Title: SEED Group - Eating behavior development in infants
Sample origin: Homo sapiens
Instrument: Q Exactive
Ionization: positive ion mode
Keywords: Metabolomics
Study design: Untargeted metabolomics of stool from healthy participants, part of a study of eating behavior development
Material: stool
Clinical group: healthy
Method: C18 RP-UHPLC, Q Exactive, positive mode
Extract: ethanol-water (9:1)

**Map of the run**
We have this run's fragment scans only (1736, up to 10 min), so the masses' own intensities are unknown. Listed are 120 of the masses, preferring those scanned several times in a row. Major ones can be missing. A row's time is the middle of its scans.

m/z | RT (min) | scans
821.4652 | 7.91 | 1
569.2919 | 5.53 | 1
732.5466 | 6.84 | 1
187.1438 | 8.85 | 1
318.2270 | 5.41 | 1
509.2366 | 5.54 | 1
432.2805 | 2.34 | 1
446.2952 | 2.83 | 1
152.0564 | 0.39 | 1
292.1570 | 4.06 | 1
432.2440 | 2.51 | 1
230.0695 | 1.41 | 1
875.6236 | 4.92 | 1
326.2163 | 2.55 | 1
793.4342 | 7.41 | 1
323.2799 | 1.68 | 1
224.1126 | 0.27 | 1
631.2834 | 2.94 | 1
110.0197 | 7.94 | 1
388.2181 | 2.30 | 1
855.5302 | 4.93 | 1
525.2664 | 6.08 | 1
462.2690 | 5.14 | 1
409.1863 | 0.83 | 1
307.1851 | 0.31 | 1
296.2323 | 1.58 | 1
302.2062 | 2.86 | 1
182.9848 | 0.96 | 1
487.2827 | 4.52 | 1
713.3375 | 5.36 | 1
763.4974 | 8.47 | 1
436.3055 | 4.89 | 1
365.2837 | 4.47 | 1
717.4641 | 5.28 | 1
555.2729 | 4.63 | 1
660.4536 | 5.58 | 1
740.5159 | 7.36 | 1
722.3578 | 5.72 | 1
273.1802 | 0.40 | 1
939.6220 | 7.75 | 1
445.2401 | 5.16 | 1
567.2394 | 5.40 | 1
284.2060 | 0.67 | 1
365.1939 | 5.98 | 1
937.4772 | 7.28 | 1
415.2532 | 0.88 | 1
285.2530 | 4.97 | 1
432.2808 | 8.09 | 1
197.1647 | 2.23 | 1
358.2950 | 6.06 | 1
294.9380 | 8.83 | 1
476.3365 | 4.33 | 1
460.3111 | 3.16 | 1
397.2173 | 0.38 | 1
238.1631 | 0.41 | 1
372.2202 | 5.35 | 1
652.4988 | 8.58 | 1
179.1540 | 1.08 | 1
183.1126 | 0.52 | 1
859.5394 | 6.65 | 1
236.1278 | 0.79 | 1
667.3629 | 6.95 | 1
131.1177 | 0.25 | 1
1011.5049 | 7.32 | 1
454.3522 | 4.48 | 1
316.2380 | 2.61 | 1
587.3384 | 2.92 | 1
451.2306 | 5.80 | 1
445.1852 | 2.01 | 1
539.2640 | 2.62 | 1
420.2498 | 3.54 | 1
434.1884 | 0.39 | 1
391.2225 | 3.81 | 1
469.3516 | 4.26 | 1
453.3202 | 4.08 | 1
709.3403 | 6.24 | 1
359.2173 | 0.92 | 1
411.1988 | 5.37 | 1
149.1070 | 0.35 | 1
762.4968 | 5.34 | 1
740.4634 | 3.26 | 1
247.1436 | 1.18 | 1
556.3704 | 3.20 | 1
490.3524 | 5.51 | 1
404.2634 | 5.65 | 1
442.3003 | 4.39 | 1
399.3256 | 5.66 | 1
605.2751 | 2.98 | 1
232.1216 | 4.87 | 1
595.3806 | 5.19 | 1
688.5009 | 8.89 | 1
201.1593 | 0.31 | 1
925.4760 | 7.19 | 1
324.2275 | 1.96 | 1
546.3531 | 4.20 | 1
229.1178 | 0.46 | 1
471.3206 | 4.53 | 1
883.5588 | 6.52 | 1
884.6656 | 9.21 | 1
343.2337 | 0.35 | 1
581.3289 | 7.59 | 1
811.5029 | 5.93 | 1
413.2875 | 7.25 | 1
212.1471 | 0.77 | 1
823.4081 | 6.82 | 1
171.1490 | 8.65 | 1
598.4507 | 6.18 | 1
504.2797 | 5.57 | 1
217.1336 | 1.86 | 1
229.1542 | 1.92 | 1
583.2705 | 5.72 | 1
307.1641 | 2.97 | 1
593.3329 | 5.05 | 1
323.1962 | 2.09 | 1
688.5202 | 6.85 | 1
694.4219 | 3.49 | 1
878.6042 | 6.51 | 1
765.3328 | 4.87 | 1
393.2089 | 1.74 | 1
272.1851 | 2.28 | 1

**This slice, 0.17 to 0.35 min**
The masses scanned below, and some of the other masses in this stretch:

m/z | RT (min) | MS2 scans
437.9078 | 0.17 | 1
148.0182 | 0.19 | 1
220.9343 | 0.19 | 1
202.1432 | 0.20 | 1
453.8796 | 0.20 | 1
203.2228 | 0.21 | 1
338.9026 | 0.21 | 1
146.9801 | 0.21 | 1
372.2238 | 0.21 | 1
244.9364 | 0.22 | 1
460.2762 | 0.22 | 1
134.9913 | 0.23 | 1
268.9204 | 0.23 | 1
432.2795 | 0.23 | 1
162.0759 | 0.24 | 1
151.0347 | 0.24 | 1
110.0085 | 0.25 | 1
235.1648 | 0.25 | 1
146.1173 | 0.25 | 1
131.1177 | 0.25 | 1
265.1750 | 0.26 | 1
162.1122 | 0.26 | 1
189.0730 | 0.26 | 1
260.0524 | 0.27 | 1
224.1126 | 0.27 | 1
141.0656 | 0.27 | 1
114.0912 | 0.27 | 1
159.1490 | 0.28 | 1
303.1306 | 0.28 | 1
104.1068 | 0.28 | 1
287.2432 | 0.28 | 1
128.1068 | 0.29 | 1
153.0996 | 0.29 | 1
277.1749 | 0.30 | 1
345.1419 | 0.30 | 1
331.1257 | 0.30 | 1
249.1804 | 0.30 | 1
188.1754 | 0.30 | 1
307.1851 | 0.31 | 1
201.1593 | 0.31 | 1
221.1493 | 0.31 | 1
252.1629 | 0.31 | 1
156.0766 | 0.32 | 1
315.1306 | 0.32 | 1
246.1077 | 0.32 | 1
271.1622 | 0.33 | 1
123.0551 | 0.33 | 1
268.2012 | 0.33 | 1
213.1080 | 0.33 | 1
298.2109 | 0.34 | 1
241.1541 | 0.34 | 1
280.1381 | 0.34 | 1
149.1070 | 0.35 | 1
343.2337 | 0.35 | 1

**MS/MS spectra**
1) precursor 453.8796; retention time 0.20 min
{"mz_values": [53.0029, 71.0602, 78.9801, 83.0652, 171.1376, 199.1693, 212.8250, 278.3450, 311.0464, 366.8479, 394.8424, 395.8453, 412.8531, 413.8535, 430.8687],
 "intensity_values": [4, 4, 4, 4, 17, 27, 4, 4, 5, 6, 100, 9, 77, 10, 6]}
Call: Likely inorganic or metal-containing ion. (p = 0.80)

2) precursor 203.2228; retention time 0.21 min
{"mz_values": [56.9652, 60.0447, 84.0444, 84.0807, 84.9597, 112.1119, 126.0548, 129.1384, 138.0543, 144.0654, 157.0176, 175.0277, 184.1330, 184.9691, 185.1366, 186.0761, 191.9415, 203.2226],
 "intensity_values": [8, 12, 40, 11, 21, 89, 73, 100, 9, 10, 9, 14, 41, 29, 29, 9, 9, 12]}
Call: [M+H]+ of C10H26N4; a weak lead is Spermine, NCCCNCCCCNCCCN or something close to it. Some main peaks are unassigned, so the spectrum may be mixed.

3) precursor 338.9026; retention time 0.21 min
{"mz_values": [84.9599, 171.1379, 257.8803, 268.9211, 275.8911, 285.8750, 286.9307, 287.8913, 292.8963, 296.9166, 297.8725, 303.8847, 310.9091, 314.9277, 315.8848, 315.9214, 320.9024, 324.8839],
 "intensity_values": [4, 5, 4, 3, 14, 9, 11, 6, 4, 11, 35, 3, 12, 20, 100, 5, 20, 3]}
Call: Likely inorganic or metal-containing ion. (p = 0.80)

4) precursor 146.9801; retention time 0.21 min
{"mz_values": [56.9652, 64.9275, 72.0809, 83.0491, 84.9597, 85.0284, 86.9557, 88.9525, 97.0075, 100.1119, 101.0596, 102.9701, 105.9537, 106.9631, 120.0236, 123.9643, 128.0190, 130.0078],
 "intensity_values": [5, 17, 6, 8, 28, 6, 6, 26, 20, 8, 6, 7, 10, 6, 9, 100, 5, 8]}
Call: Likely inorganic or metal-containing ion. This scan alone may not settle the call. (p = 0.78)

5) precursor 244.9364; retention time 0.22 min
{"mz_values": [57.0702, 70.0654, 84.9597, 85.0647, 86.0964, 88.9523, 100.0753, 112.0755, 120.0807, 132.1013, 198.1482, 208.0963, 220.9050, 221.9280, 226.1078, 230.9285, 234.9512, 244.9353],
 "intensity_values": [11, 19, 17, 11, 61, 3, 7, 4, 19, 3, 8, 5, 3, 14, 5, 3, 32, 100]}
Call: Likely inorganic or metal-containing ion. This scan alone may not settle the call. (p = 0.76)

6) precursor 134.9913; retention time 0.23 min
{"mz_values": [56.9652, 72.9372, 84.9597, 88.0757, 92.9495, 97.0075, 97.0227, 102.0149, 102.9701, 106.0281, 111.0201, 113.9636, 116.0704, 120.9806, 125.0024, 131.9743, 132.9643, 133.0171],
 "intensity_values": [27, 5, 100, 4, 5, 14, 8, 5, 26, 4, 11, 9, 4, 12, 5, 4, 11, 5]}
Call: Likely inorganic or metal-containing ion. This scan alone may not settle the call. (p = 0.78)

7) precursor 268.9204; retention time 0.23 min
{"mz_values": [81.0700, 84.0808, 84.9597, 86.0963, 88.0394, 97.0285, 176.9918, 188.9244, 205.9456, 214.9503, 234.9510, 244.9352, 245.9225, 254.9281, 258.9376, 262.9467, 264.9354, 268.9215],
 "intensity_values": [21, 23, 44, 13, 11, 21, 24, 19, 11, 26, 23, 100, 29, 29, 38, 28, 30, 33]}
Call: Likely inorganic or metal-containing ion. This scan alone may not settle the call. (p = 0.78)

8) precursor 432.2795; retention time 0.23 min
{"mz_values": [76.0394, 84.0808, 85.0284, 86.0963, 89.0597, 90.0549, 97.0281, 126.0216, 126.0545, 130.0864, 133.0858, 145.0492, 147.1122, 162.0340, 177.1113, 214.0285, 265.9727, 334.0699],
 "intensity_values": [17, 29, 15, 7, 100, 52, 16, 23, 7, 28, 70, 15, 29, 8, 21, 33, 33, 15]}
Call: Ion formula probably C18H42NO10+. (p = 0.82).
Peak assignments:
  177.1113 C8H17O4+
  145.0492 C6H9O4+
  97.0281 C5H5O2+
  89.0597 C4H9O2+
  85.0284 C4H5O2+

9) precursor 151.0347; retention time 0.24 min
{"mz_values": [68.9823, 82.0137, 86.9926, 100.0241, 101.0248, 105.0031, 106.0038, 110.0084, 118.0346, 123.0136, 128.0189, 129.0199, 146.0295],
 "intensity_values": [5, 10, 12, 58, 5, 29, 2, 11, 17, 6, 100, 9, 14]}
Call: Likely magnesium adduct ion: MgC5H7N2O2+. (p = 0.79)

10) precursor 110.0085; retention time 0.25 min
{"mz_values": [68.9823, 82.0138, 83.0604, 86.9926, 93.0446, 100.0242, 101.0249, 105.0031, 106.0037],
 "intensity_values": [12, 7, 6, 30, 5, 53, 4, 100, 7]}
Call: Likely magnesium adduct ion: MgC3H4NO2+. (p = 0.96)

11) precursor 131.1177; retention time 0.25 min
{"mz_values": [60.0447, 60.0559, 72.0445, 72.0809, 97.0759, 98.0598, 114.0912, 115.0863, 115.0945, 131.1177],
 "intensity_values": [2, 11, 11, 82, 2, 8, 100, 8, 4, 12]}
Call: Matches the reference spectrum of N-acetylputrescine. Formula C6H14N2O, ion [M+H]+, structure CC(=O)NCCCCN. No standard was run, so an isomer is possible. Belongs to Organic acids and derivatives / Carboximidic acids and derivatives.
Peak assignments:
  131.1177 C6H15N2O+ (precursor)
  114.0912 C6H12NO+ loss of NH3
  72.0809 C4H10N+ from *CCCCN
  72.0445 C3H6NO+ loss of C3H9N
  60.0447 C2H6NO+ loss of C4H9N

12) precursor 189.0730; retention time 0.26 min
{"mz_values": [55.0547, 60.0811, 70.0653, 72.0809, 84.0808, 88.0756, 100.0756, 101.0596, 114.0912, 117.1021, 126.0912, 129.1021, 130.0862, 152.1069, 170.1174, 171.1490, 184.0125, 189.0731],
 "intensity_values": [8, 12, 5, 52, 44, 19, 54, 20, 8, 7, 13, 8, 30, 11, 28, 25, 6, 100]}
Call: By mass alone: 84.0808 C5H10N+, 70.0653 C4H8N+. Possible markers: 84.0808 (lysine or pipecolate immonium).

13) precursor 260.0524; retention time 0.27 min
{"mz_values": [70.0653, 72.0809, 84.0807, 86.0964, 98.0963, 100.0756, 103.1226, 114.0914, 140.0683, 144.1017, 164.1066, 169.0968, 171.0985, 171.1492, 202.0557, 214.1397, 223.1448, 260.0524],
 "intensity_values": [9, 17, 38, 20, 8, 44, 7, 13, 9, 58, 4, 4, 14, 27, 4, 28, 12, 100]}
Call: Likely inorganic or metal-containing ion. This scan alone may not settle the call. (p = 0.78)

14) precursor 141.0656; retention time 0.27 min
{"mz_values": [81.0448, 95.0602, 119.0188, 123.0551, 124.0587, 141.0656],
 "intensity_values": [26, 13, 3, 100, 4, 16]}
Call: [M+H]+ of C6H8N2O2; best candidate, uncertain: imidazole propionate, O=C(O)CCc1c[nH]cn1. (p = 0.53). Likely class: Azoles.
Peak assignments:
  141.0656 C6H9N2O2+ (precursor)
  123.0551 C6H7N2O+ loss of H2O
  95.0602 C5H7N2+ loss of CH2O2
  81.0448 C4H5N2+ loss of C2H4O2
Structure candidates for C6H8N2O2 [M+H]+, most likely first:
  53% imidazole propionate, O=C(O)CCc1c[nH]cn1
  5% 2-(1,2-dihydropyrazin-2-yl)acetic acid, O=C(O)CC1C=NC=CN1
  42% something else

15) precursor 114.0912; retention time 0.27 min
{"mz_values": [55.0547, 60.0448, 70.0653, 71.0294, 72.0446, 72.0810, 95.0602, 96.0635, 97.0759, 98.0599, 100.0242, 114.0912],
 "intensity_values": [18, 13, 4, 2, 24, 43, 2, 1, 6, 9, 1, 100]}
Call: Elutes with scan 11, and together they fit one molecule, C6H14N2O, as [M+H]+ there and [M+H-NH3]+ here. The ion is then C6H12NO+.
Peak assignments:
  114.0912 C6H12NO+ (precursor)
  98.0599 C5H8NO+ loss of CH4
  72.0810 C4H10N+ loss of C2H2O
  72.0446 C3H6NO+ loss of C3H6
  70.0653 C4H8N+ loss of C2H4O
  60.0448 C2H6NO+ loss of C4H6
  55.0547 C4H7+ loss of C2H5NO
Structure candidates, most likely first:
  6% N-acetylpyrrolidine, CC(=O)N1CCCC1 as [M+H]+
  4% N-(4-hydroxybutyl)acetamide, CC(=O)NCCCCO as [M+H-H2O]+
  90% something else

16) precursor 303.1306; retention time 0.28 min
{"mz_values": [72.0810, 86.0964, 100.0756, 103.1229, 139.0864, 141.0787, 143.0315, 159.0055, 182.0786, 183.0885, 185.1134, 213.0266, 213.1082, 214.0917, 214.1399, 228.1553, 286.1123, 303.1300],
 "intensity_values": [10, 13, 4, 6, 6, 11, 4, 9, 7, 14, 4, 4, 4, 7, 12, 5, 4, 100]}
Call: Neutral losses: C6H10O5 to 141.0787. By mass alone: 139.0864 C7H11N2O+, 103.1229 C5H15N2+, 100.0756 C5H10NO+, 86.0964 C5H12N+, 72.0810 C4H10N+. Possible markers: 86.0964 (leucine or isoleucine immonium).

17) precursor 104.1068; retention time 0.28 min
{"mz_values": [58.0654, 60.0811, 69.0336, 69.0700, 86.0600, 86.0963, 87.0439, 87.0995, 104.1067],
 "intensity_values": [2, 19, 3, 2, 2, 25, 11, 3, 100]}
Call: Composition C5H14NO+; not identified further. (p = 1.00).
Peak assignments:
  104.1067 C5H14NO+ (precursor)
  86.0963 C5H12N+ loss of H2O
  69.0700 C5H9+ loss of H2O + NH3
  60.0811 C3H10N+ loss of C2H4O
  58.0654 C3H8N+ loss of C2H6O

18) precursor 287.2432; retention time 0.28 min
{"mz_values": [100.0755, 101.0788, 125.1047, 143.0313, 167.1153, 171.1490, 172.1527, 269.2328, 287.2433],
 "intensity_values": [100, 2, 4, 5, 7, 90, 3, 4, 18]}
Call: Likely N1,N12-Diacetylspermine, CC(=O)NCCCNCCCCNCCCNC(C)=O (C14H30N4O2, [M+H]+). (p = 0.73). Likely class: Carboximidic acids and derivatives.
Peak assignments:
  287.2433 C14H31N4O2+ (precursor)
  269.2328 C14H29N4O+ loss of H2O
  171.1490 C9H19N2O+ from *CCCCNCCCNC(C)=O
  100.0755 C5H10NO+ from *CCCNC(C)=O
Structure candidates for C14H30N4O2 [M+H]+, most likely first:
  73% N1,N12-Diacetylspermine, CC(=O)NCCCNCCCCNCCCNC(C)=O
  27% something else

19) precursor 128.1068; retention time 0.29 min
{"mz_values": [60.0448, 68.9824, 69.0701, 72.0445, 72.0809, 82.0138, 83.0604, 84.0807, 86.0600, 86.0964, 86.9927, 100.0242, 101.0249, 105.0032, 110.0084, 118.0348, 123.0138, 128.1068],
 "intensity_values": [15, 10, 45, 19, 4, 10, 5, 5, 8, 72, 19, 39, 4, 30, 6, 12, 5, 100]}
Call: Composition C7H14NO+; not identified further. (p = 0.97).
Peak assignments:
  128.1068 C7H14NO+ (precursor)
  86.0964 C5H12N+ loss of C2H2O
  86.0600 C4H8NO+ loss of C3H6
  84.0807 C5H10N+ loss of C2H4O
  72.0809 C4H10N+ loss of C3H4O
  72.0445 C3H6NO+ loss of C4H8
  69.0701 C5H9+ loss of C2H5NO
  60.0448 C2H6NO+ loss of C5H8

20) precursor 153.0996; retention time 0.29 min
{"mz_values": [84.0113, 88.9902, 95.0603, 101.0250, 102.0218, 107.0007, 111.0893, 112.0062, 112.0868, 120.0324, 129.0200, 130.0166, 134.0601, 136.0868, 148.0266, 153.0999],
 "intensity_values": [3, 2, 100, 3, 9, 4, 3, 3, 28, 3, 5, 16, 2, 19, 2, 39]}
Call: Comes out with scan 11, and the two masses fit one molecule, C6H14N2O, as [M+H]+ there and [M+Na]+ here. The ion is then C6H14N2NaO+.

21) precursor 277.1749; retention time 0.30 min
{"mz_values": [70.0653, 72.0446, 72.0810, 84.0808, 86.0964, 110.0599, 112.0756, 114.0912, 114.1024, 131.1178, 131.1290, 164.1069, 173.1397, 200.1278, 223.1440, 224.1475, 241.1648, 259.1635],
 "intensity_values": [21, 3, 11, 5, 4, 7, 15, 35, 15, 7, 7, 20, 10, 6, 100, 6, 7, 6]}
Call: Ion formula probably C12H25N2O5+. (p = 0.51).
Peak assignments:
  223.1440 C12H19N2O2+ loss of 3 H2O
  200.1278 C10H18NO3+ loss of C2H7NO2
  164.1069 C10H14NO+
  131.1178 C6H15N2O+ loss of C6H10O4
  114.0912 C6H12NO+ loss of C6H13NO4
  112.0756 C6H10NO+ loss of C6H15NO4
  110.0599 C6H8NO+
  84.0808 C5H10N+ loss of C7H15NO5
  72.0810 C4H10N+
  70.0653 C4H8N+

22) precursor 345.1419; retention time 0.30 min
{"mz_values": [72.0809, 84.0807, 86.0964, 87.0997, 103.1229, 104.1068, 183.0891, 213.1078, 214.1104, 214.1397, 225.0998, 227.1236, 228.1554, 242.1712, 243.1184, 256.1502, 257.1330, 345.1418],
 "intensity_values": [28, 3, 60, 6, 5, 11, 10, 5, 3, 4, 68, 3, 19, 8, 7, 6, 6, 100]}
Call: Neutral losses: C6H10O5 to 183.0891. By mass alone: 104.1068 C5H14NO+, 103.1229 C5H15N2+, 86.0964 C5H12N+, 72.0809 C4H10N+. Possible markers: 104.1068 (choline), 86.0964 (leucine or isoleucine immonium).

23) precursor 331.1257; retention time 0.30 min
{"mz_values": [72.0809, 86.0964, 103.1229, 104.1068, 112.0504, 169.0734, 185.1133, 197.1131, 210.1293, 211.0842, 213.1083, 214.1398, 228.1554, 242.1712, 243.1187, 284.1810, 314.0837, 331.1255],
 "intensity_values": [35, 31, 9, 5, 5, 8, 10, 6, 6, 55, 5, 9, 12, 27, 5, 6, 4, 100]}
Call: C15H20N2NaO5+; most likely C15H20N2O5 as [M+Na]+. No structure assigned. This scan alone may not settle the call. (p = 0.71).
Peak assignments:
  331.1255 C15H20N2NaO5+ (precursor)
  211.0842 C11H12N2NaO+ loss of C4H8O4
  169.0734 C9H10N2Na+ loss of C6H10O5
  104.1068 C5H14NO+
  103.1229 C5H15N2+
  86.0964 C5H12N+
  72.0809 C4H10N+

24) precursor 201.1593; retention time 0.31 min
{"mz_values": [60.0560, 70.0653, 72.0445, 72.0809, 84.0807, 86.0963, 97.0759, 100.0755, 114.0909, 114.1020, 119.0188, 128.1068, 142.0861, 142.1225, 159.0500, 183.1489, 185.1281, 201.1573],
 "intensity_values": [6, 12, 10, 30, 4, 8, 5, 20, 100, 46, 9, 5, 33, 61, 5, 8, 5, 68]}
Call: Neutral losses: C3H9N to 142.0861. By mass alone: 142.1225 C8H16NO+, 142.0861 C7H12NO2+, 114.0909 C6H12NO+, 100.0755 C5H10NO+, 86.0963 C5H12N+, 72.0809 C4H10N+, 72.0445 C3H6NO+, 70.0653 C4H8N+.

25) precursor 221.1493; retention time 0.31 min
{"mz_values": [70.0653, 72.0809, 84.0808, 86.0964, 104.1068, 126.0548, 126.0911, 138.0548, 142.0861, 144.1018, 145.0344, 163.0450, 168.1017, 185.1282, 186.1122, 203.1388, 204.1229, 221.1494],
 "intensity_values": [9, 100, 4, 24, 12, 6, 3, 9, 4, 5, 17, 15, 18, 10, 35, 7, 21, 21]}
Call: C9H21N2O4+; most likely C9H20N2O4 as [M+H]+. No structure assigned. (p = 0.94). Likely class: Organooxygen compounds.
Peak assignments:
  221.1494 C9H21N2O4+ (precursor)
  204.1229 C9H18NO4+ loss of NH3
  203.1388 C9H19N2O3+ loss of H2O
  186.1122 C9H16NO3+ loss of H2O + NH3
  185.1282 C9H17N2O2+ loss of 2 H2O
  168.1017 C9H14NO2+ loss of 2 H2O + NH3
  144.1018 C7H14NO2+ loss of C2H7NO2
  142.0861 C7H12NO2+
  126.0548 C6H8NO2+
  104.1068 C5H14NO+ loss of C4H7NO3
  86.0964 C5H12N+ loss of C4H9NO4
  72.0809 C4H10N+ loss of C5H11NO4
  70.0653 C4H8N+ loss of C5H13NO4
Structure candidates for C9H20N2O4 [M+H]+, most likely first:
  18% NCCCCNCC(=O)C(O)C(O)CO (in silico)
  7% 2-(4-aminobutylamino)oxane-3,4,5-triol, NCCCCNC1OCC(O)C(O)C1O
  75% something else

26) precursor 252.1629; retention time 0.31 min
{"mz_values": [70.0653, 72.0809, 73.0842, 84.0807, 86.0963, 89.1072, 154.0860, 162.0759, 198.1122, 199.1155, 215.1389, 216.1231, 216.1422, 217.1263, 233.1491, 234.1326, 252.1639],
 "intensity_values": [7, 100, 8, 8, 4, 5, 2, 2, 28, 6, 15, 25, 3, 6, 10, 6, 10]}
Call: C10H23N2O5+; most likely C10H22N2O5 as [M+H]+. No structure assigned. The selected precursor is its M+1 isotope peak. (p = 0.80)

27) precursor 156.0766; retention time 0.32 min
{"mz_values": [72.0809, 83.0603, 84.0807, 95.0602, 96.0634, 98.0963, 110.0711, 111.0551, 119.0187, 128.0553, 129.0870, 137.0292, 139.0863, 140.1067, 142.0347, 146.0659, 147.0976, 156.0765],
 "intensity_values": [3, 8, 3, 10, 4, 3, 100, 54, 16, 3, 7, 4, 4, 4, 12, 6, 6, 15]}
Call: C6H10N3O2+; most likely C6H9N3O2 as [M+H]+. No structure assigned. This scan alone may not settle the call. (p = 0.77).
Peak assignments:
  156.0765 C6H10N3O2+ (precursor)
  111.0551 C5H7N2O+ loss of CH3NO
  110.0711 C5H8N3+ loss of CH2O2
  95.0602 C5H7N2+ loss of CH3NO2
  83.0603 C4H7N2+ loss of C2H3NO2
Structure candidates for C6H9N3O2 [M+H]+, most likely first:
  32% histidine, NC(Cc1c[nH]cn1)C(=O)O
  68% something else

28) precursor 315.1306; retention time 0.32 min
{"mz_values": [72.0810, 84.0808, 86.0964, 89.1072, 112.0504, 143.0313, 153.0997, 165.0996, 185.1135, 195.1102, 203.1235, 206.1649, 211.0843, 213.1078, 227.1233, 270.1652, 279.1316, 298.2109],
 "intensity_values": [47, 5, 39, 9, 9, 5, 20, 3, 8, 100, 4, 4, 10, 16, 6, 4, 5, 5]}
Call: Ion formula probably C15H20N2NaO4+. This scan alone may not settle the call. (p = 0.74).
Peak assignments:
  211.0843 C11H12N2NaO+ loss of C4H8O3
  195.1102 C8H16N2NaO2+ loss of C7H4O2
  153.0997 C6H14N2NaO+ loss of C9H6O3
  143.0313 C4H8NaO4+ loss of C11H12N2
  89.1072 C4H13N2+
  86.0964 C5H12N+
  84.0808 C5H10N+
  72.0810 C4H10N+

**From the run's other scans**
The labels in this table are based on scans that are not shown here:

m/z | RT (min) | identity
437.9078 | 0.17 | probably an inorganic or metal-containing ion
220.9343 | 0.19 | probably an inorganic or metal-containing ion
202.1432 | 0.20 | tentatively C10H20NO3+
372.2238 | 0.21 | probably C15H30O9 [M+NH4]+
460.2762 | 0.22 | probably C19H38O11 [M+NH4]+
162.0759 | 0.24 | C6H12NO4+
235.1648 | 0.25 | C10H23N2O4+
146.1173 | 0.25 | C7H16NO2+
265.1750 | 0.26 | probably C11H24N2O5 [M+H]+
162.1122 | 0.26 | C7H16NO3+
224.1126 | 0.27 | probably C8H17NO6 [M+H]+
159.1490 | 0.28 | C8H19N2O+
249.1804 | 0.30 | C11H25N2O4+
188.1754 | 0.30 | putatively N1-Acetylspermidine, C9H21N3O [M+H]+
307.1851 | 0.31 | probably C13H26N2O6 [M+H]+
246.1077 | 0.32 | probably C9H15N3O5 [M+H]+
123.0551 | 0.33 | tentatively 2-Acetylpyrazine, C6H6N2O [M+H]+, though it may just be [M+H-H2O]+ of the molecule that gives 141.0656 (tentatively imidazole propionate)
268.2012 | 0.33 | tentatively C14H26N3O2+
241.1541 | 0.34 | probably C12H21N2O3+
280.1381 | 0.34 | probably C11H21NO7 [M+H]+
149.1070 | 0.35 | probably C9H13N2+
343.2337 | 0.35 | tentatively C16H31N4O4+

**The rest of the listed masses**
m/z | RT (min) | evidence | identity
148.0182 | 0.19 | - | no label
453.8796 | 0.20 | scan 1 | probably an inorganic or metal-containing ion
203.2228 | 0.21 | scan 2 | tentatively Spermine or an isomer, C10H26N4 [M+H]+ (the spectrum may be mixed)
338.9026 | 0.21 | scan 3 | probably an inorganic or metal-containing ion
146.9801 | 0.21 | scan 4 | probably an inorganic or metal-containing ion
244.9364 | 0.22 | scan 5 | probably an inorganic or metal-containing ion
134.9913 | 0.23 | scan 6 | probably an inorganic or metal-containing ion
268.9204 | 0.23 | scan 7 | probably an inorganic or metal-containing ion
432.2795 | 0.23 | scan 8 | tentatively C18H42NO10+
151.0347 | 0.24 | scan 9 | probably a magnesium adduct ion
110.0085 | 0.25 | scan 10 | probably a magnesium adduct ion
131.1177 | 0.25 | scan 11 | putatively N-acetylputrescine, C6H14N2O [M+H]+
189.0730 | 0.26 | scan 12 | no label
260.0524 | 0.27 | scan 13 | probably an inorganic or metal-containing ion
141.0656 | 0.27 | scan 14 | tentatively imidazole propionate, C6H8N2O2 [M+H]+
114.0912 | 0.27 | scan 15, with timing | probably [M+H-NH3]+ of the molecule that gives 131.1177 (putatively N-acetylputrescine)
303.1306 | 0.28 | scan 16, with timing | probably [M+K]+ of the molecule that gives 265.1750 (C11H24N2O5)
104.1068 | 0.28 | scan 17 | C5H14NO+
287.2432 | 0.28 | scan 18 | likely N1,N12-Diacetylspermine, C14H30N4O2 [M+H]+
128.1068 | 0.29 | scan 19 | C7H14NO+
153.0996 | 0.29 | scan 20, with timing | probably [M+Na]+ of the molecule that gives 131.1177 (putatively N-acetylputrescine)
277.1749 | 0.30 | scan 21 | tentatively C12H25N2O5+
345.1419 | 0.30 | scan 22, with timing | probably [M+K]+ of the molecule that gives 307.1851 (C13H26N2O6)
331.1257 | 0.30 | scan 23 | probably C15H20N2O5 [M+Na]+
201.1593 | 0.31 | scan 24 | no label
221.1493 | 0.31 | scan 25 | probably C9H20N2O4 [M+H]+
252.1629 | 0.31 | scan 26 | perhaps an isotope peak of C10H23N2O5+
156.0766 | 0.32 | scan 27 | probably C6H9N3O2 [M+H]+
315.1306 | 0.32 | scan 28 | tentatively C15H20N2NaO4+
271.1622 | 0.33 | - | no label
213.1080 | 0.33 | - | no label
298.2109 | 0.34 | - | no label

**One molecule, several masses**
- At 0.25 min, 3 masses probably come from one molecule, putatively N-acetylputrescine (C6H14N2O): 131.1177 [M+H]+, 153.0996 [M+Na]+ and 114.0912 [M+H-NH3]+.
- At 0.26 min, 2 masses probably come from one molecule, C11H24N2O5: 265.1750 [M+H]+ and 303.1306 [M+K]+.
- At 0.31 min, 2 masses probably come from one molecule, C13H26N2O6: 307.1851 [M+H]+ and 345.1419 [M+K]+.